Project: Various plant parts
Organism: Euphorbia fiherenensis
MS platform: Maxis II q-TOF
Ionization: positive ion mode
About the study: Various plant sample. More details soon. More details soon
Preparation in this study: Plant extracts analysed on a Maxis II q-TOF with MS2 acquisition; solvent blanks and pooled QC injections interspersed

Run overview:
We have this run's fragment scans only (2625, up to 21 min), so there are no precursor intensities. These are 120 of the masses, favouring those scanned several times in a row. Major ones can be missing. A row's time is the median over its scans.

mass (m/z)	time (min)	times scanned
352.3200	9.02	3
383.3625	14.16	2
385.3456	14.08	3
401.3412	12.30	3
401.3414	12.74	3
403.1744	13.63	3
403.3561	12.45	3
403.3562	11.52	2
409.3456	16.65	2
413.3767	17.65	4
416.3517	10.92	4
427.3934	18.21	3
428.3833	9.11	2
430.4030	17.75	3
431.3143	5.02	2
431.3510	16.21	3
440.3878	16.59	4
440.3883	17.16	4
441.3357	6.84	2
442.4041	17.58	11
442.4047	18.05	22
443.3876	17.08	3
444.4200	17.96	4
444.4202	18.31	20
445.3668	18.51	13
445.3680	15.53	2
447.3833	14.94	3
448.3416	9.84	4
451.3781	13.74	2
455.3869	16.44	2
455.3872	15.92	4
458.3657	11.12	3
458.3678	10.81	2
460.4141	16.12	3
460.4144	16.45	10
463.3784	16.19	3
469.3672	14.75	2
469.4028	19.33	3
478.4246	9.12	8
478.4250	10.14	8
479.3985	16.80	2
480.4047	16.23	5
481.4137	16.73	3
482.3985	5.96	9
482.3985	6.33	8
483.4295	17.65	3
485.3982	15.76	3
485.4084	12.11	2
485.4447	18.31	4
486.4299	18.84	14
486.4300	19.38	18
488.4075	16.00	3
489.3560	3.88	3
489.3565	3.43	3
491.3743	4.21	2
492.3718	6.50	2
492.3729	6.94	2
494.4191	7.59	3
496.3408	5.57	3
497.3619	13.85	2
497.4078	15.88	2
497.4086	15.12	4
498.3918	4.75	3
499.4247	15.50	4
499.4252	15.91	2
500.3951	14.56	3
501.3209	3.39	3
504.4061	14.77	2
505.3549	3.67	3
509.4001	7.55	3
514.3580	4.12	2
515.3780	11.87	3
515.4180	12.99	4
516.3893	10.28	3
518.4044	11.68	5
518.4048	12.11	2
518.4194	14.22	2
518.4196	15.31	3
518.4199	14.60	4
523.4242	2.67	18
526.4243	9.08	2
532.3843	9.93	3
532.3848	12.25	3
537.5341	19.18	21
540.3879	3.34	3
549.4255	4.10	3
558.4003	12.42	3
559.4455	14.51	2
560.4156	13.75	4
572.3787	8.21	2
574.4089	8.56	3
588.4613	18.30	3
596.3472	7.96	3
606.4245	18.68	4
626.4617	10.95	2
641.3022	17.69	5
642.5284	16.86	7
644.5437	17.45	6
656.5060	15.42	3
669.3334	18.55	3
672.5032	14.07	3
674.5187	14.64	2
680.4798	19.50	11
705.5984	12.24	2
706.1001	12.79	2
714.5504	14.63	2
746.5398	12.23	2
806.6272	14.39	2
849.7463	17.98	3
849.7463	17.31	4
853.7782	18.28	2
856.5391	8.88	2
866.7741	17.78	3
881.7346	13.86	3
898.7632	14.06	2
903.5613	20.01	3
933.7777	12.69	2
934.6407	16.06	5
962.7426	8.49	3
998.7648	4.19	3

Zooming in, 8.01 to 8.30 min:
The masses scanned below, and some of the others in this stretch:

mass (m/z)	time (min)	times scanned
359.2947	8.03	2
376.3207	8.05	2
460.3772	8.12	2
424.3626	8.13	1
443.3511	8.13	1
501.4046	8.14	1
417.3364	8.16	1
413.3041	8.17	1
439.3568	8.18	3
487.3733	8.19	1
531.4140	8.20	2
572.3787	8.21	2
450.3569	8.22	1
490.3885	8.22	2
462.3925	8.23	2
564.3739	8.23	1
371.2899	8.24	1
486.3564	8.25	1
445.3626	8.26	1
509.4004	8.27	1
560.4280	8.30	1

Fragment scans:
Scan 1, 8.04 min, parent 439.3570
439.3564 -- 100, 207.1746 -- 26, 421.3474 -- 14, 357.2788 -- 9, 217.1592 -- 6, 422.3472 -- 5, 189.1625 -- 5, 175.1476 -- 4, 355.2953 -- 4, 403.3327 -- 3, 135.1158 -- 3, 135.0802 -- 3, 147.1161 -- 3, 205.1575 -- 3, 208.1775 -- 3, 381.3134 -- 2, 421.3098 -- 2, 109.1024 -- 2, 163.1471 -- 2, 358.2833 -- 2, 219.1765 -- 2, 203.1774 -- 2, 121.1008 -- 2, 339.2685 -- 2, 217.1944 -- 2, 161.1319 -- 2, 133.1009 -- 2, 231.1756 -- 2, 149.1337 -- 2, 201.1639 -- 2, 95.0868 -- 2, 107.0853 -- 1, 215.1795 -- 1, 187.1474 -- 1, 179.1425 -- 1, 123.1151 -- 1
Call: Ion formula C30H47O2+; adduct and structure open. (p = 1.00).
Peak formulas, by exact mass: 95.0868 C7H11+; 107.0853 C8H11+; 109.1024 C8H13+; 133.1009 C10H13+; 135.0802 C9H11O+; 147.1161 C11H15+; 175.1476 C13H19+; 179.1425 C12H19O+; 187.1474 C14H19+; 201.1639 C15H21+; 205.1575 C14H21O+; 207.1746 C14H23O+; 215.1795 C16H23+; 217.1592 C15H21O+; 217.1944 C16H25+; 219.1765 C15H23O+; 231.1756 C16H23O+; 339.2685 C24H35O+ loss of C6H12O; 355.2953 C25H39O+ loss of C5H8O; 357.2788 C24H37O2+ loss of C6H10; 381.3134 C27H41O+ loss of C3H6O; 403.3327 C30H43+ loss of 2 H2O; 421.3474 C30H45O+ loss of H2O; 439.3564 C30H47O2+ (precursor)

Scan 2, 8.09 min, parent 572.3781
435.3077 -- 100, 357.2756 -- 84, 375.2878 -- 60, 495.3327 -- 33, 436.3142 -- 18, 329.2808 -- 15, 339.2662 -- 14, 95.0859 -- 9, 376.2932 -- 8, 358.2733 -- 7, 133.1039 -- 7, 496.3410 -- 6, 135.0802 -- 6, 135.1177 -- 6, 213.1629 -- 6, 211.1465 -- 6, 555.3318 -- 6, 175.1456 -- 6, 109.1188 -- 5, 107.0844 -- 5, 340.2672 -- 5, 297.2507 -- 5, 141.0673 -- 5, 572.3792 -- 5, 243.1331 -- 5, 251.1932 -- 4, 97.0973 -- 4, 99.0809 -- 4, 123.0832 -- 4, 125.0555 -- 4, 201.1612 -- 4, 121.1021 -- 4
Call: By mass alone: 95.0859 C7H11+. No confident formula. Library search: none.

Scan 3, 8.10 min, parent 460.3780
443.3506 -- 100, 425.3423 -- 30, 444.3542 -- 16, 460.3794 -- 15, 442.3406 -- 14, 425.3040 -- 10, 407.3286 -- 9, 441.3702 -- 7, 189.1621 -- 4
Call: Ion formula C29H50NO3+; adduct and structure open. (p = 1.00).
Peak formulas, by exact mass: 407.3286 C29H43O+ loss of 2 H2O + NH3; 425.3423 C29H45O2+ loss of H2O + NH3; 443.3506 C29H47O3+ loss of NH3; 460.3794 C29H50NO3+ (precursor)

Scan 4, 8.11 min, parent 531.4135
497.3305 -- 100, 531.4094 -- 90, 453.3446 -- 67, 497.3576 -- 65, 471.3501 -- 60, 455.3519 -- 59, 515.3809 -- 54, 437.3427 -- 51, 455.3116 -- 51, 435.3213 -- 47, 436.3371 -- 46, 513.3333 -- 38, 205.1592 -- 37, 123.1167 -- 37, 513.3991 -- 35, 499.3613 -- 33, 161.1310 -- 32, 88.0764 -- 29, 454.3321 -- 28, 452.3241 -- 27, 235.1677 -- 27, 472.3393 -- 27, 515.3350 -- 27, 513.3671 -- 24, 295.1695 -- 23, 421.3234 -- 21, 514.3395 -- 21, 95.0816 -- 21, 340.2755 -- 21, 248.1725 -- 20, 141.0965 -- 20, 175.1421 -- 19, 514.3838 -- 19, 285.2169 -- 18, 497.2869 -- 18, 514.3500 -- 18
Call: Best ion formula, uncertain: C32H55N2O4+. This ion alone may not settle the call. (p = 0.53).
Peak formulas, by exact mass: 88.0764 C4H10NO+; 175.1421 C8H19N2O2+; 205.1592 C14H21O+; 235.1677 C15H23O2+; 285.2169 C15H29N2O3+; 436.3371 C26H46NO4+ loss of C6H9N; 437.3427 C30H45O2+; 453.3446 C29H45N2O2+; 454.3321 C29H44NO3+; 455.3519 C30H47O3+ loss of C2H8N2O; 471.3501 C30H47O4+ loss of C2H8N2; 472.3393 C29H46NO4+ loss of C3H9N; 513.3991 C32H53N2O3+ loss of H2O; 514.3838 C32H52NO4+ loss of NH3; 515.3809 C31H51N2O4+ loss of CH4; 531.4094 C32H55N2O4+ (precursor)

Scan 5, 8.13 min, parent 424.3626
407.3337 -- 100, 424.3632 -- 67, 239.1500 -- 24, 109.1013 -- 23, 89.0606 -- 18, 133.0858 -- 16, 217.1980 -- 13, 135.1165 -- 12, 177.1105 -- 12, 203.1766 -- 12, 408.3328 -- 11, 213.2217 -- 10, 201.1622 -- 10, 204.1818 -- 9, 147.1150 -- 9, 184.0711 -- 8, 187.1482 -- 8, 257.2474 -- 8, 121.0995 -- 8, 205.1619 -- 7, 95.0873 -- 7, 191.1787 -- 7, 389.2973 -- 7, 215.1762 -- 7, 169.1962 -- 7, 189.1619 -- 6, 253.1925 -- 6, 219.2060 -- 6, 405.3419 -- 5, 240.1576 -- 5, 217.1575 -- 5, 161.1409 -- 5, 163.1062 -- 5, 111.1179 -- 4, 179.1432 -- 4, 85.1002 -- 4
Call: Best ion formula, uncertain: C30H47O+. What was isolated is the M+1 isotope of that ion. (p = 0.70)

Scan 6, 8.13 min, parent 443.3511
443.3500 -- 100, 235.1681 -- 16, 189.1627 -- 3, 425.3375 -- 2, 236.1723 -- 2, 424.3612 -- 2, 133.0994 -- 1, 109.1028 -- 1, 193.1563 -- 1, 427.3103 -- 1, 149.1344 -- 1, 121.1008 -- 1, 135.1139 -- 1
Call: Best ion formula, uncertain: C29H47O3+. (p = 0.84).
Peak formulas, by exact mass: 109.1028 C8H13+; 133.0994 C10H13+; 193.1563 C13H21O+; 235.1681 C15H23O2+; 425.3375 C29H45O2+ loss of H2O; 443.3500 C29H47O3+ (precursor)

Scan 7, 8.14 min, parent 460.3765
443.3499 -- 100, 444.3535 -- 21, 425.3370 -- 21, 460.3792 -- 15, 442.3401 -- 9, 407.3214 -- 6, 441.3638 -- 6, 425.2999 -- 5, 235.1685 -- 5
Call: Likely formula C29H46O3 ([M+NH4]+, ion C29H50NO3+). (p = 0.86).
Peak formulas, by exact mass: 235.1685 C15H23O2+; 425.3370 C29H45O2+ loss of H2O + NH3; 443.3499 C29H47O3+ loss of NH3; 460.3792 C29H50NO3+ (precursor)

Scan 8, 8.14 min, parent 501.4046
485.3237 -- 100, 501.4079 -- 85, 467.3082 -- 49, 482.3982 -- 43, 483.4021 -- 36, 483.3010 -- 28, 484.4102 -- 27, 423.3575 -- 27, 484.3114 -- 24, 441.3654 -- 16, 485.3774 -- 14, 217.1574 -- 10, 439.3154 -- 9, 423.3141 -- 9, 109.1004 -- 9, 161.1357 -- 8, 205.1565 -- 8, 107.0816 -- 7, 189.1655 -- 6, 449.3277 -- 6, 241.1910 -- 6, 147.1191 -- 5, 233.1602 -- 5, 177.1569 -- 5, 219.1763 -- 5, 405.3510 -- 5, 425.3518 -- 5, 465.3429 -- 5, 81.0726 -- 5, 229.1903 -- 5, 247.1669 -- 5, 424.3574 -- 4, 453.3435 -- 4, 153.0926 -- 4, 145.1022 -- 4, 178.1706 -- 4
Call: Ion formula C31H53N2O3+; adduct and structure open. This ion alone may not settle the call. Some main peaks are unassigned, so the spectrum may be mixed.

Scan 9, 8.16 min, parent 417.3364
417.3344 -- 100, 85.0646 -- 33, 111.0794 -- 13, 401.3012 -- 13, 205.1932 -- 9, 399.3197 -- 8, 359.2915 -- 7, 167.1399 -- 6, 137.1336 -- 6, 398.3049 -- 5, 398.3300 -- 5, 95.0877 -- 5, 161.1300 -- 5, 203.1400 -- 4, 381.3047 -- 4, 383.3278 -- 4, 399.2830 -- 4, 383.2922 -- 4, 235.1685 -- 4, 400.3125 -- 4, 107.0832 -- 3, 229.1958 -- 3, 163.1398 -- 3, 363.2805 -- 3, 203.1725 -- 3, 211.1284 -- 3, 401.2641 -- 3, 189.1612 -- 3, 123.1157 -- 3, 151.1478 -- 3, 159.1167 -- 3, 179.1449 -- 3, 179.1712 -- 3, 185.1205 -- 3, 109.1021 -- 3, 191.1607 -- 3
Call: Best ion formula, uncertain: C27H45O3+. (p = 0.85).
Peak formulas, by exact mass: 85.0646 C5H9O+; 109.1021 C8H13+; 111.0794 C7H11O+; 137.1336 C10H17+; 151.1478 C11H19+; 159.1167 C12H15+; 205.1932 C15H25+; 229.1958 C17H25+ loss of C10H20O3; 235.1685 C15H23O2+ loss of C12H22O; 359.2915 C24H39O2+ loss of C3H6O; 383.2922 C26H39O2+; 401.3012 C26H41O3+ loss of CH4; 417.3344 C27H45O3+ (precursor)

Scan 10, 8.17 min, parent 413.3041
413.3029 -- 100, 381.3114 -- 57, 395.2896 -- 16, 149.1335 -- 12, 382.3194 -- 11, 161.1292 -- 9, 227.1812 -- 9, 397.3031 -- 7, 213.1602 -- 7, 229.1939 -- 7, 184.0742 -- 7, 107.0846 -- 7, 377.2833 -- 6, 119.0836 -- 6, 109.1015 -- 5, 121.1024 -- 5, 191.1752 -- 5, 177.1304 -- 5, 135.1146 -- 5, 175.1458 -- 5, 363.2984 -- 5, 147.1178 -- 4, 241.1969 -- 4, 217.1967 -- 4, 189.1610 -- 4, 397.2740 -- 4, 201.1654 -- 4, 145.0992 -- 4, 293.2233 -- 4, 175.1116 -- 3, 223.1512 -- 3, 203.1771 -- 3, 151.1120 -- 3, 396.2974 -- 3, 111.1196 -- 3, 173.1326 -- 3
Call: Best ion formula, uncertain: C27H41O3+.

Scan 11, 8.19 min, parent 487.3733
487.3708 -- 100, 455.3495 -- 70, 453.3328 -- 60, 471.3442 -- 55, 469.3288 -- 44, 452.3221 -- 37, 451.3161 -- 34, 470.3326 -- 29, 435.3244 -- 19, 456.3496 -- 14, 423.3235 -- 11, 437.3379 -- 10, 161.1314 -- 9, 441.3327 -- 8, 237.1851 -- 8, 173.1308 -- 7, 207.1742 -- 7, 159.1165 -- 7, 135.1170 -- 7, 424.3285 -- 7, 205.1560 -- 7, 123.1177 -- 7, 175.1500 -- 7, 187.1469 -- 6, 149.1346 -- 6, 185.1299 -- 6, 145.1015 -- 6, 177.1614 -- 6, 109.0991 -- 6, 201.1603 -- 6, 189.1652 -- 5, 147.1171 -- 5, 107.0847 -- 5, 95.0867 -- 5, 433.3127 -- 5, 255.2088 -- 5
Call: Losses from the precursor: CH4O to 455.3495, C2H6O to 441.3327. By mass alone: 95.0867 C7H11+. Ranked ion formulas (unconfirmed): C26H51N2O6+ 0.18; C31H51O4+ 0.08. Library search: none.

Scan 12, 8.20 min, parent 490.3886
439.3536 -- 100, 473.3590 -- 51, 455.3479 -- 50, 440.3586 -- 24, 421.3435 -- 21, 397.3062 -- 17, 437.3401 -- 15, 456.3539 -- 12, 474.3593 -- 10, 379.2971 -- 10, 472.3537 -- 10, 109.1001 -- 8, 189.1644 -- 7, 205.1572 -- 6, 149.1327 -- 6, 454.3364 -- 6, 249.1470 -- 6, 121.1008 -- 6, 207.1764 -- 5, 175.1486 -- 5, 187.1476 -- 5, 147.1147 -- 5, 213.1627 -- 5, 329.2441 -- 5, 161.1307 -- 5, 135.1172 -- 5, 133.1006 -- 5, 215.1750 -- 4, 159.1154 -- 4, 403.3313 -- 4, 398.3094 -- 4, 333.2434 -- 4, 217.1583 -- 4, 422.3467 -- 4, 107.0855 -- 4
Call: Ion formula C30H52NO4+; adduct and structure open.

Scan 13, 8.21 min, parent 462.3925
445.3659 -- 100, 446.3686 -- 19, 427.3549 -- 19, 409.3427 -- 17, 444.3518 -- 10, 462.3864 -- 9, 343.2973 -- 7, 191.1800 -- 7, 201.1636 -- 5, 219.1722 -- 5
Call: Likely formula C29H48O3 ([M+NH4]+, ion C29H52NO3+). (p = 0.89).
Peak formulas, by exact mass: 201.1636 C15H21+; 219.1722 C15H23O+; 343.2973 C24H39O+ loss of C5H13NO2; 409.3427 C29H45O+ loss of 2 H2O + NH3; 427.3549 C29H47O2+ loss of H2O + NH3; 445.3659 C29H49O3+ loss of NH3

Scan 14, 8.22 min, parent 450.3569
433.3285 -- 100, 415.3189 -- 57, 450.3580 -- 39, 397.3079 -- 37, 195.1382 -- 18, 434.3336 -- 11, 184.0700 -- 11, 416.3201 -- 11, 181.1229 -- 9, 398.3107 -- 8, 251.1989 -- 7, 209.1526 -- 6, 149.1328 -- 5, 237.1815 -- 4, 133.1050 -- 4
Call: Likely formula C27H44O4 ([M+NH4]+, ion C27H48NO4+). (p = 0.96).
Peak formulas, by exact mass: 181.1229 C11H17O2+; 195.1382 C12H19O2+; 209.1526 C13H21O2+; 251.1989 C16H27O2+ loss of C11H21NO2; 397.3079 C27H41O2+ loss of 2 H2O + NH3; 415.3189 C27H43O3+ loss of H2O + NH3; 433.3285 C27H45O4+ loss of NH3; 450.3580 C27H48NO4+ (precursor)

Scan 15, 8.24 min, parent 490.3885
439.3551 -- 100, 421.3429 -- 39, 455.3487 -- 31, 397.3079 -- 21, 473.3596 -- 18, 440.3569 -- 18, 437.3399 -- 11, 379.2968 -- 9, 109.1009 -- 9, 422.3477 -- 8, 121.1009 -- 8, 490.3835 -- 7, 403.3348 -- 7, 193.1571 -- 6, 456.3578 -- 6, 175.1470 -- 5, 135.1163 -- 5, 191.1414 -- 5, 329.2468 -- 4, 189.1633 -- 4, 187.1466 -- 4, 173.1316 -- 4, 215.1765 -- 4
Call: Likely formula C30H48O4 ([M+NH4]+, ion C30H52NO4+).

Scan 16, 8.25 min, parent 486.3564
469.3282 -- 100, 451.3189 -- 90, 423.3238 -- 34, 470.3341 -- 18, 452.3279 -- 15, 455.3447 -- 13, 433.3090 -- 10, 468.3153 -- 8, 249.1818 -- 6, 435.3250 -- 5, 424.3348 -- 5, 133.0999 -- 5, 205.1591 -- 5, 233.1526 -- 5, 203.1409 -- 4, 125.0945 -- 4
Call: Likely formula C30H44O4 ([M+NH4]+, ion C30H48NO4+). (p = 0.93). Likely class: Prenol lipids.
Peak formulas, by exact mass: 125.0945 C8H13O+; 133.0999 C10H13+; 203.1409 C14H19O+; 205.1591 C14H21O+; 233.1526 C15H21O2+; 249.1818 C16H25O2+; 423.3238 C29H43O2+ loss of CH5NO2; 433.3090 C30H41O2+ loss of 2 H2O + NH3; 451.3189 C30H43O3+ loss of H2O + NH3; 469.3282 C30H45O4+ loss of NH3

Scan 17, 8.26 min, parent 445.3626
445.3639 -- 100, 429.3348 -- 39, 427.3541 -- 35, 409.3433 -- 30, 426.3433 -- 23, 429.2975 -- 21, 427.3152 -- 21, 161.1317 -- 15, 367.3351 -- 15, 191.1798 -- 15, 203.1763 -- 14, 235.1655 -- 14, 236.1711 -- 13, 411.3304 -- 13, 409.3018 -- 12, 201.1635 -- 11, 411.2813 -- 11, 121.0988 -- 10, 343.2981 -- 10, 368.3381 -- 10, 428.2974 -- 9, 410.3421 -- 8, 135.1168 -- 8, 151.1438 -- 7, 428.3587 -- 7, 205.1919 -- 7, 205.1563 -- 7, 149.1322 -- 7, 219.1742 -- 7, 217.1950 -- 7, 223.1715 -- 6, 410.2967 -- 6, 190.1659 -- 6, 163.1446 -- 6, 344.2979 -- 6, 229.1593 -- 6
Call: Best ion formula, uncertain: C29H47O3+. What was isolated is the M+2 isotope of that ion.

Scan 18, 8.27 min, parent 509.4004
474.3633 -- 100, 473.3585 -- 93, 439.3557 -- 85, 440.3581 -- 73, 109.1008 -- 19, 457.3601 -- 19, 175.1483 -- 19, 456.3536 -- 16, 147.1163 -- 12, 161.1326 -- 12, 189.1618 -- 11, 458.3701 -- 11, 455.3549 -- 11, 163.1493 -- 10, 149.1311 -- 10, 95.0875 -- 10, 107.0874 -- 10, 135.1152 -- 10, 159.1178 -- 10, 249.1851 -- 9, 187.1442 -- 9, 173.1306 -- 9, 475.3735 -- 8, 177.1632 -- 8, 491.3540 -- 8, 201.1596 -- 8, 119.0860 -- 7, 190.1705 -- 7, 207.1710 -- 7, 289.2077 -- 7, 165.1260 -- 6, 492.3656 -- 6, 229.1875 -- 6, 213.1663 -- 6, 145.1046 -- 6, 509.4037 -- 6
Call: Losses from the precursor: H2O + NH3 to 474.3633. No confident formula. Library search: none.

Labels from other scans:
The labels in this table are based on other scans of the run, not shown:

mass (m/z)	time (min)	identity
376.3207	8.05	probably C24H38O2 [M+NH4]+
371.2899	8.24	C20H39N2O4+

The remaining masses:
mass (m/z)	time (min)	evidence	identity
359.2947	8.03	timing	probably [M+H]+ of the molecule that gives 376.3207 (C24H38O2)
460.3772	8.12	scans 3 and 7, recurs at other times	probably C29H46O3 [M+NH4]+ (perhaps background, or a peak's tail)
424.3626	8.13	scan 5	perhaps an isotope peak of C30H47O+
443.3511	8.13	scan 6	tentatively C29H47O3+
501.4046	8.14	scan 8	probably C31H53N2O3+ (the spectrum may be mixed)
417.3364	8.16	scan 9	tentatively C27H45O3+
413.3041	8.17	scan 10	tentatively C27H41O3+
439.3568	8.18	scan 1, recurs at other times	C30H47O2+ (perhaps background, or a peak's tail)
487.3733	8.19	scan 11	not assigned
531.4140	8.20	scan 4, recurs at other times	tentatively C32H55N2O4+ (perhaps background, or a peak's tail)
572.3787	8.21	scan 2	not assigned
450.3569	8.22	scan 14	probably C27H44O4 [M+NH4]+
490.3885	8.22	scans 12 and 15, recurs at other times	probably C30H48O4 [M+NH4]+ (perhaps background, or a peak's tail)
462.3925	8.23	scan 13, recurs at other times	probably C29H48O3 [M+NH4]+ (perhaps background, or a peak's tail)
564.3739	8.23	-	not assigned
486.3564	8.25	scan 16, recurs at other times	probably C30H44O4 [M+NH4]+ (perhaps background, or a peak's tail)
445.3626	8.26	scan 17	perhaps an isotope peak of C29H47O3+
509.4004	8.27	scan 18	not assigned
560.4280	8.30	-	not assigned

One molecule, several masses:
- At 8.05 min, 2 masses probably come from one molecule, C24H38O2: 376.3207 [M+NH4]+ and 359.2947 [M+H]+.